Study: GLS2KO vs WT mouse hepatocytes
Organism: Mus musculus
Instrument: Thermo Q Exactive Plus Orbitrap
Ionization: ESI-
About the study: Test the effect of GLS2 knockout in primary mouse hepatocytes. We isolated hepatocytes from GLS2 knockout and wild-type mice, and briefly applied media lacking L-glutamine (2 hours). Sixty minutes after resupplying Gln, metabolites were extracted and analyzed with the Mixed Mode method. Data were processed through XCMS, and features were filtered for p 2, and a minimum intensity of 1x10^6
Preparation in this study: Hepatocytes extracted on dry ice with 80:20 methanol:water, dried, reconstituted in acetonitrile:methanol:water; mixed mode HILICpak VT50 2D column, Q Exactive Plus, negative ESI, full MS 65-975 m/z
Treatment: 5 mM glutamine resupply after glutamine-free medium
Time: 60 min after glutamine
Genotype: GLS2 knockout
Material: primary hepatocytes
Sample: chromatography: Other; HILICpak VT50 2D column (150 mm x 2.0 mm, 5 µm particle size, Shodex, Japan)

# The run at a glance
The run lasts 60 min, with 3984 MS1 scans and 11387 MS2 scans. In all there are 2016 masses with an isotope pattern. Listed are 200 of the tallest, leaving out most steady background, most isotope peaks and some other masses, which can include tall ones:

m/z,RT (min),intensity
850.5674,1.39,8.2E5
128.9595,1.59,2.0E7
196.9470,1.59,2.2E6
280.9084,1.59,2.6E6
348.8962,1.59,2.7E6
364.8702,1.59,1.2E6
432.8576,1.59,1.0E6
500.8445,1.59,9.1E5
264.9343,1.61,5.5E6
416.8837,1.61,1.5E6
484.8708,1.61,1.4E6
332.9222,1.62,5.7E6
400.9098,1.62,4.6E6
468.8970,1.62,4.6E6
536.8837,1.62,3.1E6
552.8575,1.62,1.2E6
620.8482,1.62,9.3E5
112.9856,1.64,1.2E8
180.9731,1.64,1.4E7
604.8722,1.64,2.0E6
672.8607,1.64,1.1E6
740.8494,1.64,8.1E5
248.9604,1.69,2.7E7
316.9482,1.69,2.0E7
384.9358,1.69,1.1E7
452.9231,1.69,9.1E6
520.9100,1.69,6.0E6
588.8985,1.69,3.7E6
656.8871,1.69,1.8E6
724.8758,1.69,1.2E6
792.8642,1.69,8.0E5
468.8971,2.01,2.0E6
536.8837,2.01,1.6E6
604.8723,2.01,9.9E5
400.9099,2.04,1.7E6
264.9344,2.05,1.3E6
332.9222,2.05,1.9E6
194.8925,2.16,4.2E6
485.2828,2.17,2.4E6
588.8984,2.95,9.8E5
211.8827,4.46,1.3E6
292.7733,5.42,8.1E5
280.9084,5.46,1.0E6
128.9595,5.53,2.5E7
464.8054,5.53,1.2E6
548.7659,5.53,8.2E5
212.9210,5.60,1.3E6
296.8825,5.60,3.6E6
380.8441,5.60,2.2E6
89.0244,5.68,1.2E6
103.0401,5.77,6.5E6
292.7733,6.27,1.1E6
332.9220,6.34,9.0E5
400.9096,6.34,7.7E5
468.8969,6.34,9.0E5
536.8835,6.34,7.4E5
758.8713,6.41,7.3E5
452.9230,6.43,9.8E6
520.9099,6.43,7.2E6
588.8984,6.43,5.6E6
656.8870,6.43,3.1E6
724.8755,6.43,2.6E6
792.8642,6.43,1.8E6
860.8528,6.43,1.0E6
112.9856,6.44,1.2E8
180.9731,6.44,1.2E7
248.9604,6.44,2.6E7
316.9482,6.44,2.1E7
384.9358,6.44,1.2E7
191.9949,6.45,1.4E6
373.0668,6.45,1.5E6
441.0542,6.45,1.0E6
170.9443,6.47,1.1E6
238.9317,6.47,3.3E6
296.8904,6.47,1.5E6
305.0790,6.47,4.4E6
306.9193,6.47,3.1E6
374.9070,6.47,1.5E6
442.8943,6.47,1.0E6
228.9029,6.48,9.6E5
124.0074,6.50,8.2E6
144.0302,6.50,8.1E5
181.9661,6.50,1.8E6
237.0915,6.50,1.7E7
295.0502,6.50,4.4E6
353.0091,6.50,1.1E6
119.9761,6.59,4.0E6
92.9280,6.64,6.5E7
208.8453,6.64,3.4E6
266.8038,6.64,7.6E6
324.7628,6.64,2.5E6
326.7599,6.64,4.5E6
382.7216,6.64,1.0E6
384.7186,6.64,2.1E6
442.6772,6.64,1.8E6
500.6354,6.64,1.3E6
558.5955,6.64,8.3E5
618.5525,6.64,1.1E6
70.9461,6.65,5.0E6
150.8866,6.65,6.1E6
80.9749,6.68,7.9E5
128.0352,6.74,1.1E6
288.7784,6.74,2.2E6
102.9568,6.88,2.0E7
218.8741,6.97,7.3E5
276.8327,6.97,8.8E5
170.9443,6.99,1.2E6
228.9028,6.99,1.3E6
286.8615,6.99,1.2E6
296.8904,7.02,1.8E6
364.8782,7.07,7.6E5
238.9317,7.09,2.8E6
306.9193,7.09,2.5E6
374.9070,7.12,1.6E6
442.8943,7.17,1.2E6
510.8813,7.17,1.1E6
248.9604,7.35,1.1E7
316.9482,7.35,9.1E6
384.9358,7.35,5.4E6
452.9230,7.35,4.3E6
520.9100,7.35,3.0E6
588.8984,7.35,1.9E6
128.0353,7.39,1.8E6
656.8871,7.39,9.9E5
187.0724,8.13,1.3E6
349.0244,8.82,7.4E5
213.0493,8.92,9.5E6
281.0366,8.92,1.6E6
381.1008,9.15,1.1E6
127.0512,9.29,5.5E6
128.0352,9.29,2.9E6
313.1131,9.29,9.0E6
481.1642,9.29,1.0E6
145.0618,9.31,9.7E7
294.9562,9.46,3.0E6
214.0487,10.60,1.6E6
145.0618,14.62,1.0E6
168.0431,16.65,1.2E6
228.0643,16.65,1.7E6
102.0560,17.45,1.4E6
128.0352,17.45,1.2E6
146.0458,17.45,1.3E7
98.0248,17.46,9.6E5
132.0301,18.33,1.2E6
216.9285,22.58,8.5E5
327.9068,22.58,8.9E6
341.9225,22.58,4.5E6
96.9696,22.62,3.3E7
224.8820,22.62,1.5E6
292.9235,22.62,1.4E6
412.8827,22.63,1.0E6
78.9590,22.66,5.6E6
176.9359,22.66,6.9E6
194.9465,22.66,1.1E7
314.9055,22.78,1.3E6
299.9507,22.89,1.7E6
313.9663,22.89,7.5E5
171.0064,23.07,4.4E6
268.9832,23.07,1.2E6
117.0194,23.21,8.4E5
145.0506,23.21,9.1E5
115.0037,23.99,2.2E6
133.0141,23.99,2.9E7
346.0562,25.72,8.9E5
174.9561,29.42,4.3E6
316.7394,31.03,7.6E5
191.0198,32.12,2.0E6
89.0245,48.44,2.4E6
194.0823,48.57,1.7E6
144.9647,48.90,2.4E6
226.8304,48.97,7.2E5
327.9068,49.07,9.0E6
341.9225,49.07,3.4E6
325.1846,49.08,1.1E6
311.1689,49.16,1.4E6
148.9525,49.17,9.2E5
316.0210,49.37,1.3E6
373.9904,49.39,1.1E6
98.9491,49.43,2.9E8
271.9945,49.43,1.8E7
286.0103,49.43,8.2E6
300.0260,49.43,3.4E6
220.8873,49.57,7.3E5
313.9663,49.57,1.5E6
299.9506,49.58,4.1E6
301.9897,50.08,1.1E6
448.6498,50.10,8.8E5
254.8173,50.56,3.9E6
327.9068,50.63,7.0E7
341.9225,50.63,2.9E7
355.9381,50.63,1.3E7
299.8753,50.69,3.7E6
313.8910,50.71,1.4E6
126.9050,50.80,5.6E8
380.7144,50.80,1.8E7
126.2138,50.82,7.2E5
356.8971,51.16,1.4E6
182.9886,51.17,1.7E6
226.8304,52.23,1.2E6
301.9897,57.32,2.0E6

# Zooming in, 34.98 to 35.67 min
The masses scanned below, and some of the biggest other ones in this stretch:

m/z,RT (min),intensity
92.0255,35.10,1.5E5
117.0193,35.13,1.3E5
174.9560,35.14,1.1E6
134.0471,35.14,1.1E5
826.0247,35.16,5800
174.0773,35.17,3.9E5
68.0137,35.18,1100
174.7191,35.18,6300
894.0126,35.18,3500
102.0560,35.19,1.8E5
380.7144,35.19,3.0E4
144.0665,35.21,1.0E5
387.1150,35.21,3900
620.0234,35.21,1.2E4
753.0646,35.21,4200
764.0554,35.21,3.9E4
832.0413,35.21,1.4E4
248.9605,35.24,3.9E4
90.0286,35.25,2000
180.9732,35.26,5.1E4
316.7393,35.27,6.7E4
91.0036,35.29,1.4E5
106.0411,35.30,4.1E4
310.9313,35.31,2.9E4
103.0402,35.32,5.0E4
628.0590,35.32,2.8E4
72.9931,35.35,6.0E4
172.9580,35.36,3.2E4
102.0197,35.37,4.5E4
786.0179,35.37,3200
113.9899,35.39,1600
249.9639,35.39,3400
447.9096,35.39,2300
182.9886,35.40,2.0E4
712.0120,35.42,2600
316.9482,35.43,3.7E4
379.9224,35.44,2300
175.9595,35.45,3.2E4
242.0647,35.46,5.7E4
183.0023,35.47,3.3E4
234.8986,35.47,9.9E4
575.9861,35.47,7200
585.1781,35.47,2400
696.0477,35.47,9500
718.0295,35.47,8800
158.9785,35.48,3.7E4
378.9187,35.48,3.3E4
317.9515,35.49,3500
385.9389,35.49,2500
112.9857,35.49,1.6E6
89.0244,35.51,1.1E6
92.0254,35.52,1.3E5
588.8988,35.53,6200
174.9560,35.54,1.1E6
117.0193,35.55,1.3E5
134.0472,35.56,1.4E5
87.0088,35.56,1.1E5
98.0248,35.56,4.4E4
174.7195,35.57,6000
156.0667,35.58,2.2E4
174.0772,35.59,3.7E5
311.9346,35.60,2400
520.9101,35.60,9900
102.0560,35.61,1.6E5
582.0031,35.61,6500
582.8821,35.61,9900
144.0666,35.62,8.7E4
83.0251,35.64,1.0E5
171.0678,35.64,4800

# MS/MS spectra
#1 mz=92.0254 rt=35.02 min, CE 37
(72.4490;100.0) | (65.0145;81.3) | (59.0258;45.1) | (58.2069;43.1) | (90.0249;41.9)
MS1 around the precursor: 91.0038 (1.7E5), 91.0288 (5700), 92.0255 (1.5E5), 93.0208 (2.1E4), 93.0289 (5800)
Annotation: Ion C4H2N3-, likely [M-H]- of C4H3N3; structure open. Much of the strong signal is not assigned to this ion.

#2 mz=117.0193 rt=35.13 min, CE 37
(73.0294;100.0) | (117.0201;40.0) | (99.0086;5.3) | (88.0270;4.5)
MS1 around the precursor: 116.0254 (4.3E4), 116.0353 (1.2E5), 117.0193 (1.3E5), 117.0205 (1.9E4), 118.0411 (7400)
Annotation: Ion C4H5O4-, likely [M-H]- of C4H6O4; structure open.
Candidates for C4H6O4 [M-H]-, with the chance of each: Succinic acid, O=C(O)CCC(=O)O (0.48); Methylmalonic acid, CC(C(=O)O)C(=O)O (0.06); CC(O)C(=O)C(=O)O (0.05); something else (0.41)
Annotated peaks: 73.0294 = C3H5O2- (CO2 lost); 99.0086 = C4H3O3- (H2O lost); 117.0201 = C4H5O4- (precursor)

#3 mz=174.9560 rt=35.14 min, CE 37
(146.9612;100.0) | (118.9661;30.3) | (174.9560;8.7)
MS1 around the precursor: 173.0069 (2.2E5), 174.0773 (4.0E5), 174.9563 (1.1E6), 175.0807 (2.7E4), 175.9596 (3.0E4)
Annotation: Likely inorganic or metal-containing ion.

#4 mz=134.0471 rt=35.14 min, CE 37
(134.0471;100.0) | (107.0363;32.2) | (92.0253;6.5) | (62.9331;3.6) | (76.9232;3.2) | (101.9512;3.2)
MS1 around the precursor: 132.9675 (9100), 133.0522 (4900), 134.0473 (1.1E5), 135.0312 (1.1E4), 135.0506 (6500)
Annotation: Likely Adenine, Nc1nc[nH]c2ncnc1-2 (C5H5N5, [M-H]-).
Candidates for C5H5N5 [M-H]-, with the chance of each: Adenine, Nc1nc[nH]c2ncnc1-2 (0.89); something else (0.11)
Annotated peaks: 92.0253 = C4H2N3- (CH2N2 lost); 107.0363 = C4H3N4- (HCN lost); 134.0471 = C5H4N5- (precursor)

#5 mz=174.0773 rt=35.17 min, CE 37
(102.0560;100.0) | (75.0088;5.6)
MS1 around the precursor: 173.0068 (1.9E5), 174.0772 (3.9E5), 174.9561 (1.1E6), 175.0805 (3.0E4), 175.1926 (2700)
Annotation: Ion C7H12NO4-, likely [M-H]- of C7H13NO4; structure open. Class: Carboxylic acids and derivatives.
Annotated peaks: 75.0088 = C2H3O3- (C5H9NO lost); 102.0560 = C4H8NO2- (C3H4O2 lost)

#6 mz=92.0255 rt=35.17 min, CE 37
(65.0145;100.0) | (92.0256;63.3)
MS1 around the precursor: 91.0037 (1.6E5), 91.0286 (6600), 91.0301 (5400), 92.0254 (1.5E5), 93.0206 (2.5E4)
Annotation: The ion is C4H2N3-. Possibly formed in the source.
Annotated peaks: 65.0145 = C3HN2- (HCN lost); 92.0256 = C4H2N3- (precursor)

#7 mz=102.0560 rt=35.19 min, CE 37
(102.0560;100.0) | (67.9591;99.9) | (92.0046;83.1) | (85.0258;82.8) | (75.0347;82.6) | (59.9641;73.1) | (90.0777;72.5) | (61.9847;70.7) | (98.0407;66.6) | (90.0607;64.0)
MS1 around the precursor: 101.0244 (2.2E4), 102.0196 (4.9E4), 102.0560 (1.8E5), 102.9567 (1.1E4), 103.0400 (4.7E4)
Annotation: Ion C4H8NO2-, likely [M-H]- of C4H9NO2; structure open. Much of the strong signal is not assigned to this ion.

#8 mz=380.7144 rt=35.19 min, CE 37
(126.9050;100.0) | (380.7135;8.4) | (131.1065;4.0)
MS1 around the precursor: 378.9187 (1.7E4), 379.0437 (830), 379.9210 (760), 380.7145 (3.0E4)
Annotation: Likely inorganic or metal-containing ion.

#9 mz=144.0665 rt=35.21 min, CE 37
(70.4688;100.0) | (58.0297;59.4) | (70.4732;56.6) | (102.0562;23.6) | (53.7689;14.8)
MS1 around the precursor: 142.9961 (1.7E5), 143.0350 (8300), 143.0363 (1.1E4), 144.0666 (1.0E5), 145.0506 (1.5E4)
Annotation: [M-H]- of C6H11NO3; best candidate, uncertain: 4-acetamidobutanoate, CC(=O)NCCCC(=O)O. Much of the strong signal is not assigned to this ion.

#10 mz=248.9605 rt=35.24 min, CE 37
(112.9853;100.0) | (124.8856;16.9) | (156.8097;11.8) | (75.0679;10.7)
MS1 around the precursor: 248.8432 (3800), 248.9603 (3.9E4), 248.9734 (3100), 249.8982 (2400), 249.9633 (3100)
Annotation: Likely inorganic or metal-containing ion.

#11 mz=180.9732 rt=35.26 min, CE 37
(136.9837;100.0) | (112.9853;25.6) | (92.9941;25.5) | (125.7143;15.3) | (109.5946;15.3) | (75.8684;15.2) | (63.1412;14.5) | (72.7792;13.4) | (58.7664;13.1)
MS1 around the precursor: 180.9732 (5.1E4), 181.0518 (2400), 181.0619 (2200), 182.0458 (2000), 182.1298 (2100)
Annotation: Likely inorganic or metal-containing ion.

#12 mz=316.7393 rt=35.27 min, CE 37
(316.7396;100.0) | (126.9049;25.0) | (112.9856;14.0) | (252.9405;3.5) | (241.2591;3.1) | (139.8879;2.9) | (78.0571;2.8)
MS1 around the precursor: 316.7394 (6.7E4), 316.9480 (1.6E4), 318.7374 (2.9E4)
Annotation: Likely inorganic or metal-containing ion.

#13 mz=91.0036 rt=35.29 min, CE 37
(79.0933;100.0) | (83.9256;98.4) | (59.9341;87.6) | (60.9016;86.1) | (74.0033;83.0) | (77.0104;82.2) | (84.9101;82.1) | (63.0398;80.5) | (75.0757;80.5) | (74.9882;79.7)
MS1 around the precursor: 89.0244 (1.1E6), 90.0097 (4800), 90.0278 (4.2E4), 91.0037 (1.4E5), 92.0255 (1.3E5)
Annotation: Best ion formula, uncertain: C2H3O4-. Another ion of the same compound would help confirm this. Much of the strong signal is not assigned to this ion.

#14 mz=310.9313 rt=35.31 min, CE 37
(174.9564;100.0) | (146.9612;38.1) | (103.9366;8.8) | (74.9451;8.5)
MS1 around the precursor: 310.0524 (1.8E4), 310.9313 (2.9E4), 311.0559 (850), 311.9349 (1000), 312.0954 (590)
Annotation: Likely inorganic or metal-containing ion.

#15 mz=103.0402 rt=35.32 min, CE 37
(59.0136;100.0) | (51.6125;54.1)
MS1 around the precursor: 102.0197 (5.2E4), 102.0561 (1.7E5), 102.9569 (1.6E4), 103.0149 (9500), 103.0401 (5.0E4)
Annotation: The ion is C4H7O3-. A better scan would help confirm this.
Annotated peaks: 59.0136 = C2H3O2- (C2H4O lost)

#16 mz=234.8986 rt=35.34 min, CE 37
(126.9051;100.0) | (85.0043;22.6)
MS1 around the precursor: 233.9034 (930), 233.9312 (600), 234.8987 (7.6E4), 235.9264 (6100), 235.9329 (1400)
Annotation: Likely inorganic or metal-containing ion.

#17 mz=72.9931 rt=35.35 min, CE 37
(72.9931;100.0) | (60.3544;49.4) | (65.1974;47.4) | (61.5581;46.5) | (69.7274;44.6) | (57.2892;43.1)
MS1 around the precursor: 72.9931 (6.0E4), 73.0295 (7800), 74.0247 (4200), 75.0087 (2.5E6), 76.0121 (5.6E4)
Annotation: The ion is C2HO3-. A better scan would help confirm this. Much of the strong signal is not assigned to this ion.

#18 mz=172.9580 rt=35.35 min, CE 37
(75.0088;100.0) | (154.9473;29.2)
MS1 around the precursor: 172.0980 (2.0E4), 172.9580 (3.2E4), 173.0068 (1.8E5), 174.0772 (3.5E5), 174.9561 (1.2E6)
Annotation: No confident match or formula. The spectrum may be mixed.

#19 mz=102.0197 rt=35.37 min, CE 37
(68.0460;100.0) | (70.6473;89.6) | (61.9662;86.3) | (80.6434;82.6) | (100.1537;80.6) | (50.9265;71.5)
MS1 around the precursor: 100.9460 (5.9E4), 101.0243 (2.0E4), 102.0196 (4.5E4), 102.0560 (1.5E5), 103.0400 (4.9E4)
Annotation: Best ion formula, uncertain: C3H4NO3-. Much of the strong signal is not assigned to this ion. The spectrum may be mixed.

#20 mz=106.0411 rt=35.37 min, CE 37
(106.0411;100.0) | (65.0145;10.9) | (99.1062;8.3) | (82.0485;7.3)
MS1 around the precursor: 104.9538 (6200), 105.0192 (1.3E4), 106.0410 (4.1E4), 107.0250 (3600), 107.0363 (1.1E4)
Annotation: The ion is C5H4N3-.

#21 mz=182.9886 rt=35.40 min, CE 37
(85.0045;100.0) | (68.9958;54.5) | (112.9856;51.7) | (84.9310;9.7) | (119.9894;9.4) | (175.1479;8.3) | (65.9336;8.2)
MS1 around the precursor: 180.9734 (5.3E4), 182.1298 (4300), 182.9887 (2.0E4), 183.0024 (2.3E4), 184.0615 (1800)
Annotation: Best ion formula, uncertain: C3HF6O2-. The spectrum may be mixed.
Annotated peaks: 68.9958 = CF3-; 112.9856 = C2F3O2- (CHF3 lost)

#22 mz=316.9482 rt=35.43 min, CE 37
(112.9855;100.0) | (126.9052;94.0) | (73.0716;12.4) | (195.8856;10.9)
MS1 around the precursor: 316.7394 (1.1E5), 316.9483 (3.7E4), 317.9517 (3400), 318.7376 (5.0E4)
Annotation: Likely inorganic or metal-containing ion. The spectrum may be mixed.

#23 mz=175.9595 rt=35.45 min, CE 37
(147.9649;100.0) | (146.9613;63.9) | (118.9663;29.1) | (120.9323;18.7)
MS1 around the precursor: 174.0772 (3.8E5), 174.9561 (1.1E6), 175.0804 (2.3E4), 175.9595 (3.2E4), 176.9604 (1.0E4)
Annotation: Likely inorganic or metal-containing ion.

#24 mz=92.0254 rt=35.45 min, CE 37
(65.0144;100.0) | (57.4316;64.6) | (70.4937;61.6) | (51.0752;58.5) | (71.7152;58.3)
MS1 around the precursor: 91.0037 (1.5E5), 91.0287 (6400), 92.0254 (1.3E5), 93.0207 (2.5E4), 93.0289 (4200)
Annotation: Best ion formula, uncertain: C4H2N3-. Possibly formed in the source. Much of the strong signal is not assigned to this ion.

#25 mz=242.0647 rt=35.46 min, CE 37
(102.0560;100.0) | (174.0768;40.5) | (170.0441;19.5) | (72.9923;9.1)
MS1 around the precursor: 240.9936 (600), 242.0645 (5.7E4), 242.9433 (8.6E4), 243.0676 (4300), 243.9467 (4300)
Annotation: Ion C8H13NNaO6-, likely [M-H+HCOONa]- of C7H13NO4; structure open. Another ion of the same compound would help confirm this.
Annotated peaks: 72.9923 = C2HO3-; 102.0560 = C4H8NO2-; 170.0441 = C5H9NNaO4- (C3H4O2 lost); 174.0768 = C7H12NO4- (CHNaO2 lost)

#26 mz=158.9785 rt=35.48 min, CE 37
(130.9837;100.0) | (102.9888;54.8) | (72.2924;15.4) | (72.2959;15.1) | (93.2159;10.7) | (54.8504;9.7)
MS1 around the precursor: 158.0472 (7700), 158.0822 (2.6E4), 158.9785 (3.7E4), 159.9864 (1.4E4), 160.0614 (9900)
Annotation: Reads as magnesium adduct ion (MgC3H3O6-).

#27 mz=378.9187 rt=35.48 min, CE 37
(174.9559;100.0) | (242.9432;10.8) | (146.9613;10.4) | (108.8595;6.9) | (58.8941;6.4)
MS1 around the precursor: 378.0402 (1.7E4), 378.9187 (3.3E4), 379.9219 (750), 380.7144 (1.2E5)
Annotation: Likely inorganic or metal-containing ion.

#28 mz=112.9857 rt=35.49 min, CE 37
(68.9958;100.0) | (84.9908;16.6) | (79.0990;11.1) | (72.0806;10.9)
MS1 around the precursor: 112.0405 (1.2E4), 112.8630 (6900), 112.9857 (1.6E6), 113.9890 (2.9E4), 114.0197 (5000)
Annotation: Ion C2F3O2-, likely [M-H]- of C2HF3O2; structure open.
Candidates for C2HF3O2 [M-H]-, with the chance of each: Trifluoroacetic acid, O=C(O)C(F)(F)F (0.31); 2,2-difluoro-2-hydroxyacetyl fluoride, O=C(F)C(O)(F)F (0.08); something else (0.61)
Annotated peaks: 68.9958 = CF3- (CO2 lost); 84.9908 = CF3O- (CO lost)

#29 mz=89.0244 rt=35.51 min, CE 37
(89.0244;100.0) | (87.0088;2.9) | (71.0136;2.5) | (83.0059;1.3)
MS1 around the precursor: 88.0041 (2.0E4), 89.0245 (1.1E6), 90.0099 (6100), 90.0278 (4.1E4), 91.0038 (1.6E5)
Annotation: The ion is C3H5O3-.

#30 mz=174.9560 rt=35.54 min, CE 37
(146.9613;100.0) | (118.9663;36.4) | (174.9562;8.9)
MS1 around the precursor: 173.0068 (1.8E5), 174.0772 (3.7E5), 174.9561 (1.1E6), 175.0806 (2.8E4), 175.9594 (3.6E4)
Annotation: Likely inorganic or metal-containing ion.

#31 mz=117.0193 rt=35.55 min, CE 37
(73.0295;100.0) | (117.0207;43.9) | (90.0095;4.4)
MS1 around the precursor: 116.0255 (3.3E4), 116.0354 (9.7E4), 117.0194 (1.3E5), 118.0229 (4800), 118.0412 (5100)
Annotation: Ion C4H5O4-, likely [M-H]- of C4H6O4; structure open.
Candidates for C4H6O4 [M-H]-, with the chance of each: Succinic acid, O=C(O)CCC(=O)O (0.39); 2-(2-hydroxyoxiran-2-yl)acetic acid, O=C(O)CC1(O)CO1 (0.08); Methylmalonic acid, CC(C(=O)O)C(=O)O (0.06); CC(O)C(=O)C(=O)O (0.05); something else (0.42)
Annotated peaks: 73.0295 = C3H5O2- (CO2 lost); 117.0207 = C4H5O4- (precursor)

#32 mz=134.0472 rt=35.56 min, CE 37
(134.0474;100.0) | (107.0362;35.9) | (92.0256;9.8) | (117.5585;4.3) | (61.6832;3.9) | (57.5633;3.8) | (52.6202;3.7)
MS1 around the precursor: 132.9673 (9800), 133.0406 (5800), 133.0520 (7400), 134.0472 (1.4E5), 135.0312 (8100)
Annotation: C5H5N5, seen as [M-H]-; assigned to Adenine, Nc1nc[nH]c2ncnc1-2.
Candidates for C5H5N5 [M-H]-, with the chance of each: Adenine, Nc1nc[nH]c2ncnc1-2 (0.95); something else (0.05)
Annotated peaks: 92.0256 = C4H2N3- (CH2N2 lost); 107.0362 = C4H3N4- (HCN lost); 134.0474 = C5H4N5- (precursor)

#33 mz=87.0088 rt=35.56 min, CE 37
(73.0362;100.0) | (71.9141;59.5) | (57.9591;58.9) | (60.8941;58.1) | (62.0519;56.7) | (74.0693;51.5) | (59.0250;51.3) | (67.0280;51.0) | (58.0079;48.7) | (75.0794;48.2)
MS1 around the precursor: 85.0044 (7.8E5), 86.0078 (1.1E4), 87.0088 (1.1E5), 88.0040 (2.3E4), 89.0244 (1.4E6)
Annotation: Best ion formula, uncertain: C3H3O3-. Much of the strong signal is not assigned to this ion.

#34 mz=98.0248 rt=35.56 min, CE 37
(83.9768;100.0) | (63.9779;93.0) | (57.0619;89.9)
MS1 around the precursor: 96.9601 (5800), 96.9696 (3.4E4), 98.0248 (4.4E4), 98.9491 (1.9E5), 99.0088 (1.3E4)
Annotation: Best ion formula, uncertain: C4H4NO2-. Much of the strong signal is not assigned to this ion.

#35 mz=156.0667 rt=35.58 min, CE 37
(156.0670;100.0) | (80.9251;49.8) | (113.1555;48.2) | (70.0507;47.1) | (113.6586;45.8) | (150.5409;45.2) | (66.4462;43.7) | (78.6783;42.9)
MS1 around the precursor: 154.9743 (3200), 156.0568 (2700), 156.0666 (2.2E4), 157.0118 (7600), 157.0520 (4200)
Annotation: The ion is C7H10NO3-. Another ion of the same compound would help confirm this. Much of the strong signal is not assigned to this ion.

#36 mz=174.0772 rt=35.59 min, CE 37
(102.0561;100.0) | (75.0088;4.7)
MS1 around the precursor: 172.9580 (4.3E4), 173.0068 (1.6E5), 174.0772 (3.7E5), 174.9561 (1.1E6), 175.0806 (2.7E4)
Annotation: Ion C7H12NO4-, likely [M-H]- of C7H13NO4; structure open. Class: Carboxylic acids and derivatives.
Annotated peaks: 75.0088 = C2H3O3- (C5H9NO lost); 102.0561 = C4H8NO2- (C3H4O2 lost)

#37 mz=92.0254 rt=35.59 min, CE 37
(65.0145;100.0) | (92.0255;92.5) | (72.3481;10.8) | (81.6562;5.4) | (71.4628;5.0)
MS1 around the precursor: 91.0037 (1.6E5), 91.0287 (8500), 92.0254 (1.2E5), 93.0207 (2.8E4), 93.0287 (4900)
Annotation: Best ion formula, uncertain: C4H2N3-. Possibly formed in the source.
Annotated peaks: 65.0145 = C3HN2- (HCN lost); 92.0255 = C4H2N3- (precursor)

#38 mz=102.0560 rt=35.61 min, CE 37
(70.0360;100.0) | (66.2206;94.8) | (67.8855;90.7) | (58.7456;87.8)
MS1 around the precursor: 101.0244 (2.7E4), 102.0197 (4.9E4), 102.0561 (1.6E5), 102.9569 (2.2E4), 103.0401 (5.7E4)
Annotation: The ion is C4H8NO2-. A better scan would help confirm this. Much of the strong signal is not assigned to this ion.

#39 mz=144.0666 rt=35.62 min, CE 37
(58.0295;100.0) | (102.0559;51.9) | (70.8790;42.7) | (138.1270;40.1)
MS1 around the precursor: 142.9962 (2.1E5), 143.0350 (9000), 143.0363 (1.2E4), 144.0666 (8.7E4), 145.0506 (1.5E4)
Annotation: [M-H]- of C6H11NO3; a weak lead is 4-acetamidobutanoate, CC(=O)NCCCC(=O)O or something close to it.
Candidates for C6H11NO3 [M-H]-, with the chance of each: 4-acetamidobutanoate, CC(=O)NCCCC(=O)O (0.48); 2-acetamidobutanoic acid, CCC(NC(C)=O)C(=O)O (0.09); something else (0.43)
Annotated peaks: 58.0295 = C2H4NO- (C4H6O2 lost); 102.0559 = C4H8NO2- (C2H2O lost)

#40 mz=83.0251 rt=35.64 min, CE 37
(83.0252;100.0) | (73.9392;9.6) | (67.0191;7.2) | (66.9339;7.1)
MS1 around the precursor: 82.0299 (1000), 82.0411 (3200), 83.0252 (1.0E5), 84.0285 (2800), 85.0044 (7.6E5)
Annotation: The ion is C3H3N2O-.

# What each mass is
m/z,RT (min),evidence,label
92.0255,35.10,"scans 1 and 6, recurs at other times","probably C4H3N3 [M-H]- (the spectrum may be mixed) (perhaps background, or a peak's tail)"
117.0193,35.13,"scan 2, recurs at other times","probably C4H6O4 [M-H]- (perhaps background, or a peak's tail)"
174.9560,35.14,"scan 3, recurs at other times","probably an inorganic or metal-containing ion (perhaps background, or a peak's tail)"
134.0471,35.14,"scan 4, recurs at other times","likely Adenine, C5H5N5 [M-H]- (perhaps background, or a peak's tail)"
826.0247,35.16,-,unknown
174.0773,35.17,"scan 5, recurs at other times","probably C7H13NO4 [M-H]- (perhaps background, or a peak's tail)"
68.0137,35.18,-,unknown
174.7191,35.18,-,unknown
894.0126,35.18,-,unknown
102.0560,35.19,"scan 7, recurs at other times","probably C4H9NO2 [M-H]- (the spectrum may be mixed) (perhaps background, or a peak's tail)"
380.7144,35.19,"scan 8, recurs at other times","probably an inorganic or metal-containing ion (perhaps background, or a peak's tail)"
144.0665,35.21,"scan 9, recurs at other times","tentatively 4-acetamidobutanoate, C6H11NO3 [M-H]- (the spectrum may be mixed) (perhaps background, or a peak's tail)"
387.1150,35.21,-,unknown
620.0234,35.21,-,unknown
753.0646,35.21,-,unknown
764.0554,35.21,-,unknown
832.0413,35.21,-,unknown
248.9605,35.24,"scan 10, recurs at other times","probably an inorganic or metal-containing ion (perhaps background, or a peak's tail)"
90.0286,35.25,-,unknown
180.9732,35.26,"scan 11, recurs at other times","probably an inorganic or metal-containing ion (perhaps background, or a peak's tail)"
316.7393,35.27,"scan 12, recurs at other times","probably an inorganic or metal-containing ion (perhaps background, or a peak's tail)"
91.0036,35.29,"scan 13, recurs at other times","tentatively C2H3O4- (the spectrum may be mixed) (perhaps background, or a peak's tail)"
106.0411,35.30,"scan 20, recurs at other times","probably C5H4N3- (perhaps background, or a peak's tail)"
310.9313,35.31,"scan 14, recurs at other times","probably an inorganic or metal-containing ion (perhaps background, or a peak's tail)"
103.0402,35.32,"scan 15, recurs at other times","probably C4H7O3- (perhaps background, or a peak's tail)"
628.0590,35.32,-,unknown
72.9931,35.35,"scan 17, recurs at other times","probably C2HO3- (the spectrum may be mixed) (perhaps background, or a peak's tail)"
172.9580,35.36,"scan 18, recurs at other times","unknown (perhaps background, or a peak's tail)"
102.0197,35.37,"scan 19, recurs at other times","tentatively C3H4NO3- (the spectrum may be mixed) (perhaps background, or a peak's tail)"
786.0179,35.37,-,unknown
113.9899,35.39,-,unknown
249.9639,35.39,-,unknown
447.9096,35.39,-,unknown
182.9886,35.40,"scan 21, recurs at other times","tentatively C3HF6O2- (the spectrum may be mixed) (perhaps background, or a peak's tail)"
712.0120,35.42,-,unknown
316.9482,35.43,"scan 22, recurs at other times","probably an inorganic or metal-containing ion (perhaps background, or a peak's tail)"
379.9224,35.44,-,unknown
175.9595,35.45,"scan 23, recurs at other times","probably an inorganic or metal-containing ion (perhaps background, or a peak's tail)"
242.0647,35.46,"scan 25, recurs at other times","probably C7H13NO4 [M-H+HCOONa]- (perhaps background, or a peak's tail)"
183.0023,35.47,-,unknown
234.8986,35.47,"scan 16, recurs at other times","probably an inorganic or metal-containing ion (perhaps background, or a peak's tail)"
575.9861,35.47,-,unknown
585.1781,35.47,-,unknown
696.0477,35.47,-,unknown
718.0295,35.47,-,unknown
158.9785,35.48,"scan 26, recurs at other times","probably a magnesium adduct ion (perhaps background, or a peak's tail)"
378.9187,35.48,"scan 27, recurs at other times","probably an inorganic or metal-containing ion (perhaps background, or a peak's tail)"
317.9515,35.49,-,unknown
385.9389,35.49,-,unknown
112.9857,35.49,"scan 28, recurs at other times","probably C2HF3O2 [M-H]- (perhaps background, or a peak's tail)"
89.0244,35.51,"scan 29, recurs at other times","probably C3H5O3- (perhaps background, or a peak's tail)"
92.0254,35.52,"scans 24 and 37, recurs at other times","tentatively C4H2N3- (the spectrum may be mixed) (perhaps background, or a peak's tail)"
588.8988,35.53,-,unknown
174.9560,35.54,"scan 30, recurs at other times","probably an inorganic or metal-containing ion (perhaps background, or a peak's tail)"
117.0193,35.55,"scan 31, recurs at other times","probably C4H6O4 [M-H]- (perhaps background, or a peak's tail)"
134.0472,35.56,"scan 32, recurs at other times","Adenine, C5H5N5 [M-H]- (perhaps background, or a peak's tail)"
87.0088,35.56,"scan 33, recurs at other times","tentatively C3H3O3- (the spectrum may be mixed) (perhaps background, or a peak's tail)"
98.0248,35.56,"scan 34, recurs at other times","tentatively C4H4NO2- (the spectrum may be mixed) (perhaps background, or a peak's tail)"
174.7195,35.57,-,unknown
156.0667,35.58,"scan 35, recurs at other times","probably C7H10NO3- (the spectrum may be mixed) (perhaps background, or a peak's tail)"
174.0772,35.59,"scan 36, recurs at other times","probably C7H13NO4 [M-H]- (perhaps background, or a peak's tail)"
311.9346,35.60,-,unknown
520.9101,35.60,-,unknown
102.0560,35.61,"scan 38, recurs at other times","probably C4H8NO2- (the spectrum may be mixed) (perhaps background, or a peak's tail)"
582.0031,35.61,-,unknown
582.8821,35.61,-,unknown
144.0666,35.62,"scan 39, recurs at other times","tentatively 4-acetamidobutanoate or an isomer, C6H11NO3 [M-H]- (perhaps background, or a peak's tail)"
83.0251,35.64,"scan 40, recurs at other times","probably C3H3N2O- (perhaps background, or a peak's tail)"
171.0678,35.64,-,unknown